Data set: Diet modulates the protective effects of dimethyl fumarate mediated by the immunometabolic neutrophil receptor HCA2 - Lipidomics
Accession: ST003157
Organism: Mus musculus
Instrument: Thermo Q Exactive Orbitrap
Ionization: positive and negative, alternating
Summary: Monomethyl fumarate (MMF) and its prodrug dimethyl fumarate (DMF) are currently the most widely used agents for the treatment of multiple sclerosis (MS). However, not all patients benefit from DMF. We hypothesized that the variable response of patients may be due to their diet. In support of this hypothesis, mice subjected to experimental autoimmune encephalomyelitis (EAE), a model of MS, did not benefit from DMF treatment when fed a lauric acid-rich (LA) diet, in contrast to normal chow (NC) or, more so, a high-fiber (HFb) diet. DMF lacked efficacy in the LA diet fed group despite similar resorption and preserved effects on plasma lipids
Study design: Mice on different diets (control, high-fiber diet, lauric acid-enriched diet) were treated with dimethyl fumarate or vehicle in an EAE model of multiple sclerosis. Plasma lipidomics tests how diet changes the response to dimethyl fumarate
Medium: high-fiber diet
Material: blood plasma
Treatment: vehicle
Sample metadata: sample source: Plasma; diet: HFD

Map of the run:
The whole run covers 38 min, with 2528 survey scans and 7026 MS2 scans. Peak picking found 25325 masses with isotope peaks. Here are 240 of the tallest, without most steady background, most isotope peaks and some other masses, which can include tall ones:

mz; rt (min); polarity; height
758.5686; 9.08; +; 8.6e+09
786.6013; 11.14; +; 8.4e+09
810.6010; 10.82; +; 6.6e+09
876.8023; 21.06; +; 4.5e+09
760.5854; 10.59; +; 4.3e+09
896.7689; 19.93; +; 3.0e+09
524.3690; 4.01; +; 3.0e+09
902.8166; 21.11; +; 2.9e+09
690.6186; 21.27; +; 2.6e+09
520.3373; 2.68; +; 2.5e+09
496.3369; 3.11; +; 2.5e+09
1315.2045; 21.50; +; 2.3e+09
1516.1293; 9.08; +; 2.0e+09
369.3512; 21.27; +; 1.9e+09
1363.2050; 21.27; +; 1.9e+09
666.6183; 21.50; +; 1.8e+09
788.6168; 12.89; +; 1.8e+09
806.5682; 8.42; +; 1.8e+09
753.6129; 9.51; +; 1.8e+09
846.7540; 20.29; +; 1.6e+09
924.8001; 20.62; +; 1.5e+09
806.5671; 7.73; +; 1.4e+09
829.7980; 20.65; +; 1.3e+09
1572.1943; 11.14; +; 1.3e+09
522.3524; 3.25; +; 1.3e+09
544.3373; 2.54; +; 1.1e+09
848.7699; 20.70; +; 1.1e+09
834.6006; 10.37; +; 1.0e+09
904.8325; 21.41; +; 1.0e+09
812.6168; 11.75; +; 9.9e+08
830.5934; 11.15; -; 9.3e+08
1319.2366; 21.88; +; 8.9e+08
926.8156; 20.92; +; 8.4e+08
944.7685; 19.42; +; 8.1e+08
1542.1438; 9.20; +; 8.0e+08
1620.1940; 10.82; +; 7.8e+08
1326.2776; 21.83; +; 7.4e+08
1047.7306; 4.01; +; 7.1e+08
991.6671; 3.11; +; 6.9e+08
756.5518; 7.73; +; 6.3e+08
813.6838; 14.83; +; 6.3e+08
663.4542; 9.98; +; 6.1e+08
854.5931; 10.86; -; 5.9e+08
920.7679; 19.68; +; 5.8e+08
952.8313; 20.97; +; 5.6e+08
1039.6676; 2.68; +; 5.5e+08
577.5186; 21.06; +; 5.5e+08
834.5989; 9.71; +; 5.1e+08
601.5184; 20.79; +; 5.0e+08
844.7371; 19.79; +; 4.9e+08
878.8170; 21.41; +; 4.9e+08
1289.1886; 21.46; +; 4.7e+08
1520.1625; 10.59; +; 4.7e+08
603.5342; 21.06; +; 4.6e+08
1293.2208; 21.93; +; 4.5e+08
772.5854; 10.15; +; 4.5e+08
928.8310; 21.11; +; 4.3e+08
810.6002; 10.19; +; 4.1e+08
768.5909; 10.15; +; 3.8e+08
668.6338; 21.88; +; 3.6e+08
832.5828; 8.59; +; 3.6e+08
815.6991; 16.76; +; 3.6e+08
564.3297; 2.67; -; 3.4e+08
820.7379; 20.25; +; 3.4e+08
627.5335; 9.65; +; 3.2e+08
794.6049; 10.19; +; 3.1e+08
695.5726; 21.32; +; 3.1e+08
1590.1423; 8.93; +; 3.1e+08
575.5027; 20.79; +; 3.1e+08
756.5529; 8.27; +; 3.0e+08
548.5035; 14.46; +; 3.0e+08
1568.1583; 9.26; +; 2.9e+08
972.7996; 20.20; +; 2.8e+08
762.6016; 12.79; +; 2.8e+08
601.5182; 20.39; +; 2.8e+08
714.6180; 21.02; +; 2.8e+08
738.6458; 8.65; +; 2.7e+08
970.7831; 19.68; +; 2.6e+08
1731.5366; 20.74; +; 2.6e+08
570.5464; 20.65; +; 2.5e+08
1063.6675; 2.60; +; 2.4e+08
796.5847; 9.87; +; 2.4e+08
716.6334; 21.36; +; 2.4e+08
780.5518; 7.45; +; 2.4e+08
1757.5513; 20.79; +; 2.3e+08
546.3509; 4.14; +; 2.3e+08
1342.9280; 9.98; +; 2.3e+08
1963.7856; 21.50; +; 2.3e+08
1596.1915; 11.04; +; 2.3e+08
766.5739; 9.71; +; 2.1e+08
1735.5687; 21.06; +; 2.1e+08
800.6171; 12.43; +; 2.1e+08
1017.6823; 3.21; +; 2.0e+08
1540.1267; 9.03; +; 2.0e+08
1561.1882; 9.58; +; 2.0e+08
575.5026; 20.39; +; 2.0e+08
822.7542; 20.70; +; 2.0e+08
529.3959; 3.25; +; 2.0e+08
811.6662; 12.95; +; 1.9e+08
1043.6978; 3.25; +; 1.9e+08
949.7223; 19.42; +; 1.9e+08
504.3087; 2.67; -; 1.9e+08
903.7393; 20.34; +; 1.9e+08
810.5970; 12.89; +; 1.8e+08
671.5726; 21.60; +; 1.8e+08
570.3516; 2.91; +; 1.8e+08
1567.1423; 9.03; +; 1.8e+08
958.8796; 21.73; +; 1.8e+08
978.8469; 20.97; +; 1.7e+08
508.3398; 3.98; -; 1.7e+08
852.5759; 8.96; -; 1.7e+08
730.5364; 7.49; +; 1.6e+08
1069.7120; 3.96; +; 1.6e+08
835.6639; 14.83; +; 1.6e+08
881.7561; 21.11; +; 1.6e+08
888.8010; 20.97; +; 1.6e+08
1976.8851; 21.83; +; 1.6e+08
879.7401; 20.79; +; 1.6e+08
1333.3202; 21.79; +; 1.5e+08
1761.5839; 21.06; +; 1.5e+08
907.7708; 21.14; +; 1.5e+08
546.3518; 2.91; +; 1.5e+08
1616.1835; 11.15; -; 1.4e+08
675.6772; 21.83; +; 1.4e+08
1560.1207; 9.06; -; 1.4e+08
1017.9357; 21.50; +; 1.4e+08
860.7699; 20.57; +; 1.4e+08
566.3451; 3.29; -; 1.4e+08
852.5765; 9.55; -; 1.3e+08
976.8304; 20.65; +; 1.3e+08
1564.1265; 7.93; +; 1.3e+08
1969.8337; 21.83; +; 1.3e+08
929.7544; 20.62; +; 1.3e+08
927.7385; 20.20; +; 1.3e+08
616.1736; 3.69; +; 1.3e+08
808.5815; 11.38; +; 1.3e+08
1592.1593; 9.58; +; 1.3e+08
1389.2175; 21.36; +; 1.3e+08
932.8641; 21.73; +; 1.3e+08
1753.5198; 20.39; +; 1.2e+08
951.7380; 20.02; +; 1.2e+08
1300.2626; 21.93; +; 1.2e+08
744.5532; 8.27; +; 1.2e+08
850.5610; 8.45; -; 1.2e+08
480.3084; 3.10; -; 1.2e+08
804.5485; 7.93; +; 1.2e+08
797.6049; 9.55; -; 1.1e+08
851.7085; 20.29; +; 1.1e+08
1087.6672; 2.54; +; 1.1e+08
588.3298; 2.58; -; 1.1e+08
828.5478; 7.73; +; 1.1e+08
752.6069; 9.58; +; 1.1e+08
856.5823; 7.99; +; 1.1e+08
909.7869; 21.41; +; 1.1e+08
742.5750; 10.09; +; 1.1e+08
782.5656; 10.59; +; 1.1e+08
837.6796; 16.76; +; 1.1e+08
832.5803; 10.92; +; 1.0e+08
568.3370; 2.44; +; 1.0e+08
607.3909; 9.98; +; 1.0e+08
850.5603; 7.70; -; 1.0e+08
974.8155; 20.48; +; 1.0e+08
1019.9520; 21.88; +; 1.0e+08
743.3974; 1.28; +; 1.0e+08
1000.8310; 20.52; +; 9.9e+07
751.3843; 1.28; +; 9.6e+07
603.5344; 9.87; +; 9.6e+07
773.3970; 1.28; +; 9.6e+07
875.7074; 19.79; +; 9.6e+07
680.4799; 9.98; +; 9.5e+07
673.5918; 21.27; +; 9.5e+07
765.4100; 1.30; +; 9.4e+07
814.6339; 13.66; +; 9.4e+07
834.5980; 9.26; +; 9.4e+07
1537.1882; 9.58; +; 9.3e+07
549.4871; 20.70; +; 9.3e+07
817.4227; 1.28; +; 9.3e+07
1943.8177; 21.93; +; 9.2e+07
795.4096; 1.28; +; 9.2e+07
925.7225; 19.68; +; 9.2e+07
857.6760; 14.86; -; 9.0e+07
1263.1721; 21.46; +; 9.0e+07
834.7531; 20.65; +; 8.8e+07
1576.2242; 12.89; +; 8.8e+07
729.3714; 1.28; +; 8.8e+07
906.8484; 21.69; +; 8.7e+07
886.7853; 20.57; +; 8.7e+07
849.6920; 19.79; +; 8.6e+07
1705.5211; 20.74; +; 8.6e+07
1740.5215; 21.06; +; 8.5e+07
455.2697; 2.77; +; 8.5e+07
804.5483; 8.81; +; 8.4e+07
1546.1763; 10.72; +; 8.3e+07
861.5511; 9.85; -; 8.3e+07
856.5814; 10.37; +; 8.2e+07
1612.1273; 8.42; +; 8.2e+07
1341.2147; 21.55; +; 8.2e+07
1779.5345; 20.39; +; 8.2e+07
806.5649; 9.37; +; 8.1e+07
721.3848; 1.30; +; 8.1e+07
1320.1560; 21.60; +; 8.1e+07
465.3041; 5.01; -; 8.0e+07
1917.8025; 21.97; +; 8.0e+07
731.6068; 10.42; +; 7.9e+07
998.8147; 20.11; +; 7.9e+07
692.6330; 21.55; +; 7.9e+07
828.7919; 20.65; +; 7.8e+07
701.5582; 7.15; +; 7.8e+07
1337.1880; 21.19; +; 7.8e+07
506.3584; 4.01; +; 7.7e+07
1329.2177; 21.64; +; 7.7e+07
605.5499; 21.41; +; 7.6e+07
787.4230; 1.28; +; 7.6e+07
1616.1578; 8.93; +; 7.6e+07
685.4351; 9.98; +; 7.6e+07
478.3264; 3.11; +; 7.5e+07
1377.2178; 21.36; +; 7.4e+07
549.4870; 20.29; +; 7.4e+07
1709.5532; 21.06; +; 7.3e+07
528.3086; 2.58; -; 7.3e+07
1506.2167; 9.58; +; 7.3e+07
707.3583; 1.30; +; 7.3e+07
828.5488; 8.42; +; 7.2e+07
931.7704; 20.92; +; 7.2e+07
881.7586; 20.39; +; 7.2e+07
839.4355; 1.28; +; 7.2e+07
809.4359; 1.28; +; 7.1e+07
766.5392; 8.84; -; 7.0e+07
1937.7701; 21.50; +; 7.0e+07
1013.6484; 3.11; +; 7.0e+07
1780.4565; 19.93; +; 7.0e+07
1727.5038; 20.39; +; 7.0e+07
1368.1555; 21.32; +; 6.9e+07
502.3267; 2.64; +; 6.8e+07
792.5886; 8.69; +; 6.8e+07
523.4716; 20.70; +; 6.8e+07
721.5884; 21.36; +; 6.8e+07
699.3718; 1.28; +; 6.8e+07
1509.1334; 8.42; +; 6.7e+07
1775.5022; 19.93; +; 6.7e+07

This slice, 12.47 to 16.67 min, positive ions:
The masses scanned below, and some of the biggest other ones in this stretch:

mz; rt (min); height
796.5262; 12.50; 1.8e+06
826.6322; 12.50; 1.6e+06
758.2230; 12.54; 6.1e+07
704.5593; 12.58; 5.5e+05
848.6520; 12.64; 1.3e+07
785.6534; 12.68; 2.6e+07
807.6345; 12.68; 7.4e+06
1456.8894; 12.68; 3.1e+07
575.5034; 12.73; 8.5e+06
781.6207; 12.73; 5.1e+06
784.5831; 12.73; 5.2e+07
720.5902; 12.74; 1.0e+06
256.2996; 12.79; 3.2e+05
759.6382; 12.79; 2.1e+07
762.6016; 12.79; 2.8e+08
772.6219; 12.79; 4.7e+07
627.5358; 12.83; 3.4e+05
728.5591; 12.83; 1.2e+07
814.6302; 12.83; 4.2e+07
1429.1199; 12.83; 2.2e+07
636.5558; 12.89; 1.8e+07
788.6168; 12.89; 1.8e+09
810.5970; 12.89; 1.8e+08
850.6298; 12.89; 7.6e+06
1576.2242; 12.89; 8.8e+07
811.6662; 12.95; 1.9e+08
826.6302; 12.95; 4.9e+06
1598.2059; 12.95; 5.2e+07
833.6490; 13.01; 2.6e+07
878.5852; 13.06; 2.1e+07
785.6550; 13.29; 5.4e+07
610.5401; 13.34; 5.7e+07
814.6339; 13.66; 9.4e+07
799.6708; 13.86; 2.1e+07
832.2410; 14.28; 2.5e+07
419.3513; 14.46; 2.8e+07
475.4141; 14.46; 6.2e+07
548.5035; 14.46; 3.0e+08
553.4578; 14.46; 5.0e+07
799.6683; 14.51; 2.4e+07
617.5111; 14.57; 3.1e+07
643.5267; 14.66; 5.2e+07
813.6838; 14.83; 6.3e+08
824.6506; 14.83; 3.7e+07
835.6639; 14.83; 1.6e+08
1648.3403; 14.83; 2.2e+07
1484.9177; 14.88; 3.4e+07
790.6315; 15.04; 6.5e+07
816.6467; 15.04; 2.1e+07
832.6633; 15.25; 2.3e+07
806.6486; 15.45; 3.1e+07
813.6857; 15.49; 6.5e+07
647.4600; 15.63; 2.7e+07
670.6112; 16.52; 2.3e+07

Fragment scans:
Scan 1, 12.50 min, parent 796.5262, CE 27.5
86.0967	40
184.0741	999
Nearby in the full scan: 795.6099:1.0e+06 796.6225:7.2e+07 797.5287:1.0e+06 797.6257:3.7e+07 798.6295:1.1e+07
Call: [M+K]+ of PC 34:2, C42H80NO8P. This ion alone may not settle the call. Confidence 0.92.
Peaks:
  86.0967: C5H12N+

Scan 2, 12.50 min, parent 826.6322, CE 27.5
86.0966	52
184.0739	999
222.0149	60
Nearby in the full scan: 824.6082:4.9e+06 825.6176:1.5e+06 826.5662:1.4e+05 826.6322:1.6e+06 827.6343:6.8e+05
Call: The ion is C47H89NO8P+. Confidence 0.99. Class: Glycerophospholipids.
Peaks:
  86.0966: C5H12N+
  184.0739: C5H15NO4P+

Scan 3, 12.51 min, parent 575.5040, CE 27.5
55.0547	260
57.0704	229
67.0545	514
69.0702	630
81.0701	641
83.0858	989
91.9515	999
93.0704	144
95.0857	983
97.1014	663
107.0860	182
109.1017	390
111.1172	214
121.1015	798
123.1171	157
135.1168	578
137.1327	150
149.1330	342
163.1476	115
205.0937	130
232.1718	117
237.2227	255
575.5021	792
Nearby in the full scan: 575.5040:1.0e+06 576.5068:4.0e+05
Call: The ion is C37H67O4+. Confidence 1.00. Class: Glycerolipids.
Peaks:
  55.0547: C4H7+
  57.0704: C4H9+
  67.0545: C5H7+
  69.0702: C5H9+
  81.0701: C6H9+
  83.0858: C6H11+
  93.0704: C7H9+
  95.0857: C7H11+
  97.1014: C7H13+
  107.0860: C8H11+
  109.1017: C8H13+
  111.1172: C8H15+
  121.1015: C9H13+
  123.1171: C9H15+
  135.1168: C10H15+
  137.1327: C10H17+
  149.1330: C11H17+
  163.1476: C12H19+
  237.2227: C16H29O+
  575.5021: C37H67O4+ precursor

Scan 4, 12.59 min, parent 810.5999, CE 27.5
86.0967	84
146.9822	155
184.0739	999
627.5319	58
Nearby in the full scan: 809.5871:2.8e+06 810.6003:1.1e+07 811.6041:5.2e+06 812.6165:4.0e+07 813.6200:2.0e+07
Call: The ion is C44H86NNaO8P+. Confidence 0.95.
Peaks:
  86.0967: C5H12N+
  146.9822: C2H5NaO4P+

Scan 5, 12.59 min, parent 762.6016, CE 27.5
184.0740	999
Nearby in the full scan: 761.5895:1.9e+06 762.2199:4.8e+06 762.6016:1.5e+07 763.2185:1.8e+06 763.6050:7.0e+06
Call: [M+H]+ of PC 34:0, C42H84NO8P. Confidence 0.93.
Peaks:
  184.0740: C5H15NO4P+

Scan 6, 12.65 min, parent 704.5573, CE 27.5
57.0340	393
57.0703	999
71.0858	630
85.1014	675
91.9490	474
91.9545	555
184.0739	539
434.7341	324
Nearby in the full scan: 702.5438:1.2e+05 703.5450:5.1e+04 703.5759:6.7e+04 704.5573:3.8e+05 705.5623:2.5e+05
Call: ether phosphatidylcholine; PC O-31:1; C39H78NO7P; [M+H]+.
Peaks:
  57.0340: C3H5O+
  57.0703: C4H9+
  71.0858: C5H11+
  85.1014: C6H13+
  184.0739: C5H15NO4P+

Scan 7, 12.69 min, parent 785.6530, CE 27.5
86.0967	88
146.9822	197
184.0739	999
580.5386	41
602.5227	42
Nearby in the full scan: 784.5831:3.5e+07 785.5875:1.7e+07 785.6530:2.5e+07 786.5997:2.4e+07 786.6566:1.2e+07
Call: [M+H]+ of SM 40:2;O2, C45H89N2O6P. Confidence 0.94.
Peaks:
  86.0967: C5H12N+
  184.0739: C5H15NO4P+

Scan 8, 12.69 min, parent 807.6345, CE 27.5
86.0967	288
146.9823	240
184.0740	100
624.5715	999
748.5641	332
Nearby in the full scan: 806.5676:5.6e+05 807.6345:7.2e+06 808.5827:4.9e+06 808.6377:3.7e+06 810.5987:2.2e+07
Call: Elutes with scan 7, and the two masses fit one molecule, C45H89N2O6P, as [M+H]+ there and [M+Na]+ here. [M+Na]+ of SM 40:2;O2, C45H89N2O6P. Confidence 0.93.
Peaks:
  86.0967: C5H12N+
  146.9823: C2H5NaO4P+
  748.5641: C42H80NNaO6P+ (C3H9N lost)

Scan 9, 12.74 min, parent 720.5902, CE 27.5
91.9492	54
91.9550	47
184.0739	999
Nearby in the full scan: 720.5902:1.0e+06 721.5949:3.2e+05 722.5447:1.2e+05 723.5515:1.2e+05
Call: ether phosphatidylcholine; PC O-32:0; C40H82NO7P; [M+H]+. Only the total of carbons and double bonds is known.
Peaks:
  184.0739: C5H15NO4P+

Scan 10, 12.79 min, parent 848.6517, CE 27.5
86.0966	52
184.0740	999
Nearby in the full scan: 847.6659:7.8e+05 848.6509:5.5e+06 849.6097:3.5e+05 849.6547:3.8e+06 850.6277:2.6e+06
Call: [M+H]+ of PC O-42:6, C50H90NO7P (rule-based lipid annotation). Only the total of carbons and double bonds is known.
Peaks:
  86.0966: C5H12N+
  184.0740: C5H15NO4P+

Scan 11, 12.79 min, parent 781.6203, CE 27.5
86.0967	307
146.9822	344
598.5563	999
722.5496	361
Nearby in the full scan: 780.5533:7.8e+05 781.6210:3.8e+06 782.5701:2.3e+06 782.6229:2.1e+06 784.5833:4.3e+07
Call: C43H87N2NaO6P+; most likely C43H87N2O6P as [M+Na]+. No structure assigned. Confidence 0.96. Class: Sphingolipids.
Peaks:
  86.0967: C5H12N+
  146.9822: C2H5NaO4P+
  722.5496: C40H78NNaO6P+ (C3H9N lost)

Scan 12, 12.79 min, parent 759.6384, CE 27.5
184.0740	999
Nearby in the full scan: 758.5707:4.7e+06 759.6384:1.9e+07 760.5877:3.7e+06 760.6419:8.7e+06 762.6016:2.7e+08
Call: Comes out with scan 11, and the two masses fit one molecule, C43H87N2O6P, as [M+Na]+ there and [M+H]+ here. Lipid: SM 38:1;O2 (C43H87N2O6P, [M+H]+). Only the total of carbons and double bonds is known.
Peaks:
  184.0740: C5H15NO4P+

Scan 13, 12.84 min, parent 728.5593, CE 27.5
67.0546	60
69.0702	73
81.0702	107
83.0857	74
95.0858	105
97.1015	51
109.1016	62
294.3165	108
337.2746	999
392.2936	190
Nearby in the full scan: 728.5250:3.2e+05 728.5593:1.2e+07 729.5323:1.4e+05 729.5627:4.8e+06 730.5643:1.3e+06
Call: The ion is C41H79NO7P+. Confidence 1.00.
Peaks:
  67.0546: C5H7+
  69.0702: C5H9+
  81.0702: C6H9+
  83.0857: C6H11+
  95.0858: C7H11+
  97.1015: C7H13+
  109.1016: C8H13+
  294.3165: C20H40N+
  337.2746: C21H37O3+

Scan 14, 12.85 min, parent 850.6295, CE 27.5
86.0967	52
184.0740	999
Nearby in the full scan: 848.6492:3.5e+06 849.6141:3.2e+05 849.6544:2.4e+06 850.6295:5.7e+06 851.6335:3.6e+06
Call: The ion is C49H89NO8P+. Confidence 0.93. Class: Glycerophospholipids.
Peaks:
  86.0967: C5H12N+
  184.0740: C5H15NO4P+

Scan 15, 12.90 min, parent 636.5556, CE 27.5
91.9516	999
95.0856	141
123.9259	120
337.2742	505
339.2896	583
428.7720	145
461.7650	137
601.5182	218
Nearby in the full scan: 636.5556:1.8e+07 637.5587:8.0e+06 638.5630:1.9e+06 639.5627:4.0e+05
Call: Lipid: DG 18:1_18:2 (C39H70O5, [M+NH4]+). Double-bond positions are not determined.
Peaks:
  95.0856: C7H11+
  337.2742: C21H37O3+
  339.2896: C21H39O3+
  601.5182: C39H69O4+ (H2O + NH3 lost)

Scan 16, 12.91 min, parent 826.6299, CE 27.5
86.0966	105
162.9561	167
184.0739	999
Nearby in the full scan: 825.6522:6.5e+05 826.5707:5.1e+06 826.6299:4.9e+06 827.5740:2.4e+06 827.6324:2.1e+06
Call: C47H89NO8P+; most likely C47H88NO8P as [M+H]+. No structure assigned. Confidence 0.91. Class: Glycerophospholipids.
Peaks:
  86.0966: C5H12N+
  184.0739: C5H15NO4P+

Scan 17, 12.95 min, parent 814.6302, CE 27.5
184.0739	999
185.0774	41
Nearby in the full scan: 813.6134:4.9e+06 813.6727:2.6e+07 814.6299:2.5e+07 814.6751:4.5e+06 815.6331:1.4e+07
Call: PC 38:2, C46H88NO8P, [M+H]+; phosphatidylcholine by its class-specific fragments. Sum composition; the individual chains are not resolved.
Peaks:
  184.0739: C5H15NO4P+

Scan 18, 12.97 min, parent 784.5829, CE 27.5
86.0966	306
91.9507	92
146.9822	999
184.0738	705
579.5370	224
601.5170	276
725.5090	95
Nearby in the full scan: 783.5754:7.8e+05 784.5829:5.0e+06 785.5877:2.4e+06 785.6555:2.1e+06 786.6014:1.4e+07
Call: This mass peaks at the same time as that of scan 5, and the two masses fit one molecule, C42H84NO8P, as [M+H]+ there and [M+Na]+ here. C42H84NO8P, [M+Na]+: PC 34:0 or an isomer (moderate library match).
Peaks:
  86.0966: C5H12N+
  146.9822: C2H5NaO4P+

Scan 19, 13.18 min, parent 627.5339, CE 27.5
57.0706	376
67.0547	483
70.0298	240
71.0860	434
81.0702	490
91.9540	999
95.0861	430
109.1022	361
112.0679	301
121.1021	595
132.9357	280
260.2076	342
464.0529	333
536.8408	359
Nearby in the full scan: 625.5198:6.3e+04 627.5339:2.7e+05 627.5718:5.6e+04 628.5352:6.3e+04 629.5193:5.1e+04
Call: Ion formula probably C39H72NaO4+. This ion alone may not settle the call. Confidence 0.58.
Peaks:
  57.0706: C4H9+
  67.0547: C5H7+
  71.0860: C5H11+
  81.0702: C6H9+
  95.0861: C7H11+
  109.1022: C8H13+
  121.1021: C9H13+

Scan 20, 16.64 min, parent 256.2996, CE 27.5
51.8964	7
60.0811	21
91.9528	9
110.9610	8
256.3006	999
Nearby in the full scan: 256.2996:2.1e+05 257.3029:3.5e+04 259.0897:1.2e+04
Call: The ion is C17H38N+.

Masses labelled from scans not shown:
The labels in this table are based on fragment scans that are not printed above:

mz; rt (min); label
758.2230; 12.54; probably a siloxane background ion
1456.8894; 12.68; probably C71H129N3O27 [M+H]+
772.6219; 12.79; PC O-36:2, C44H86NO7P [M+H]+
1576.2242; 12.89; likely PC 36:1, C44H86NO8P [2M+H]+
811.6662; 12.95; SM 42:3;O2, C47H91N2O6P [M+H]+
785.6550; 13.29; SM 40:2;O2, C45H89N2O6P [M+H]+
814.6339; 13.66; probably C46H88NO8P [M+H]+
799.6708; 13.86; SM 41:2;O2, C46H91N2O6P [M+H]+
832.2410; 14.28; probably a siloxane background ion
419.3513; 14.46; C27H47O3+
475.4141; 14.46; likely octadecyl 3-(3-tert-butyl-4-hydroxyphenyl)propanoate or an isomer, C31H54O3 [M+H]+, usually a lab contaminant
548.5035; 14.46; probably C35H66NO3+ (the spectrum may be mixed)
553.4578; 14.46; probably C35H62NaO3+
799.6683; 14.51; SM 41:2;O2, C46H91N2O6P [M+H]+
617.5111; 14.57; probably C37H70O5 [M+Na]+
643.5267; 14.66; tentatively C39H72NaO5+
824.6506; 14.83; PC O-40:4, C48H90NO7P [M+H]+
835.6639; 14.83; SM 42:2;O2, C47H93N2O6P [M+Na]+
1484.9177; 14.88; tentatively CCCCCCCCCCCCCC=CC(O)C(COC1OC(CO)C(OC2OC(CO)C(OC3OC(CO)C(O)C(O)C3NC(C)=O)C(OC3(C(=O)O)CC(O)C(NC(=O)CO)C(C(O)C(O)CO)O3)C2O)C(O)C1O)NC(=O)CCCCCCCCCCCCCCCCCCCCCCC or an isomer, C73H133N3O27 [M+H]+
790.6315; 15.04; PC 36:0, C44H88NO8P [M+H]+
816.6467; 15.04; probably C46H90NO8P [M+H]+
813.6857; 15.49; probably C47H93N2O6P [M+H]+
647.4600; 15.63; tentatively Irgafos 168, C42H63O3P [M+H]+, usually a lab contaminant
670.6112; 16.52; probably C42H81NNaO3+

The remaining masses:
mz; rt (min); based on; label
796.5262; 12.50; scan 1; likely PC 34:2, C42H80NO8P [M+K]+
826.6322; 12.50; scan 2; C47H89NO8P+
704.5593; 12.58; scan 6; PC O-31:1, C39H78NO7P [M+H]+
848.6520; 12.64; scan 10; PC O-42:6, C50H90NO7P [M+H]+
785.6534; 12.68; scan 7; SM 40:2;O2, C45H89N2O6P [M+H]+
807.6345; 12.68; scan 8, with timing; probably [M+Na]+ of the molecule that gives 785.6534 (SM 40:2;O2)
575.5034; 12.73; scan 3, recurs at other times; C37H67O4+ (perhaps background, or a peak's tail)
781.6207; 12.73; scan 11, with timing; probably [M+Na]+ of the molecule that gives 759.6382 (SM 38:1;O2)
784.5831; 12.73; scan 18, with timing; probably [M+Na]+ of the molecule that gives 762.6016 (PC 34:0)
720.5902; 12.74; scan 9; PC O-32:0, C40H82NO7P [M+H]+
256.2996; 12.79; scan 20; probably C17H38N+
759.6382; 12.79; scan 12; SM 38:1;O2, C43H87N2O6P [M+H]+
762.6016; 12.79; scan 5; PC 34:0, C42H84NO8P [M+H]+
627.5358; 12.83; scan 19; tentatively C39H72NaO4+
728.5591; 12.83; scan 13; C41H79NO7P+
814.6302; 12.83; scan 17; PC 38:2, C46H88NO8P [M+H]+
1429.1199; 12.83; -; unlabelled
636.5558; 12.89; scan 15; DG 18:1_18:2, C39H70O5 [M+NH4]+
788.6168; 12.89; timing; probably [M+H]+ of the molecule that gives 1576.2242 (likely PC 36:1)
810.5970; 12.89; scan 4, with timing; probably [M+Na]+ of the molecule that gives 1576.2242 (likely PC 36:1)
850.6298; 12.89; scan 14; C49H89NO8P+
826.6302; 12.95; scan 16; probably C47H88NO8P [M+H]+
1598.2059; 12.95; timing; probably [2M+Na]+ of the molecule that gives 1576.2242 (likely PC 36:1)
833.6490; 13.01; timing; probably [M+Na]+ of the molecule that gives 811.6662 (SM 42:3;O2)
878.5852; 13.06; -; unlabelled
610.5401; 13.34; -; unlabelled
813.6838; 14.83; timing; probably [M+H]+ of the molecule that gives 835.6639 (SM 42:2;O2)
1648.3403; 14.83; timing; probably [2M+Na]+ of the molecule that gives 835.6639 (SM 42:2;O2)
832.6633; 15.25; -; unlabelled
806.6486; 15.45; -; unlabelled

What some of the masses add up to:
- At 12.68 min, 2 masses probably come from one molecule, SM 40:2;O2 (C45H89N2O6P): 785.6534 [M+H]+ and 807.6345 [M+Na]+.
- At 12.79 min, 2 masses probably come from one molecule, PC 34:0 (C42H84NO8P): 762.6016 [M+H]+ and 784.5831 [M+Na]+.
- At 12.79 min, 2 masses probably come from one molecule, SM 38:1;O2 (C43H87N2O6P): 759.6382 [M+H]+ and 781.6207 [M+Na]+.
- At 12.89 min, 4 masses probably come from one molecule, likely PC 36:1 (C44H86NO8P): 1576.2242 [2M+H]+, 788.6168 [M+H]+, 810.5970 [M+Na]+ and 1598.2059 [2M+Na]+.
- At 12.95 min, 2 masses probably come from one molecule, SM 42:3;O2 (C47H91N2O6P): 811.6662 [M+H]+ and 833.6490 [M+Na]+.
- At 14.83 min, 3 masses probably come from one molecule, SM 42:2;O2 (C47H93N2O6P): 835.6639 [M+Na]+, 813.6838 [M+H]+ and 1648.3403 [2M+Na]+.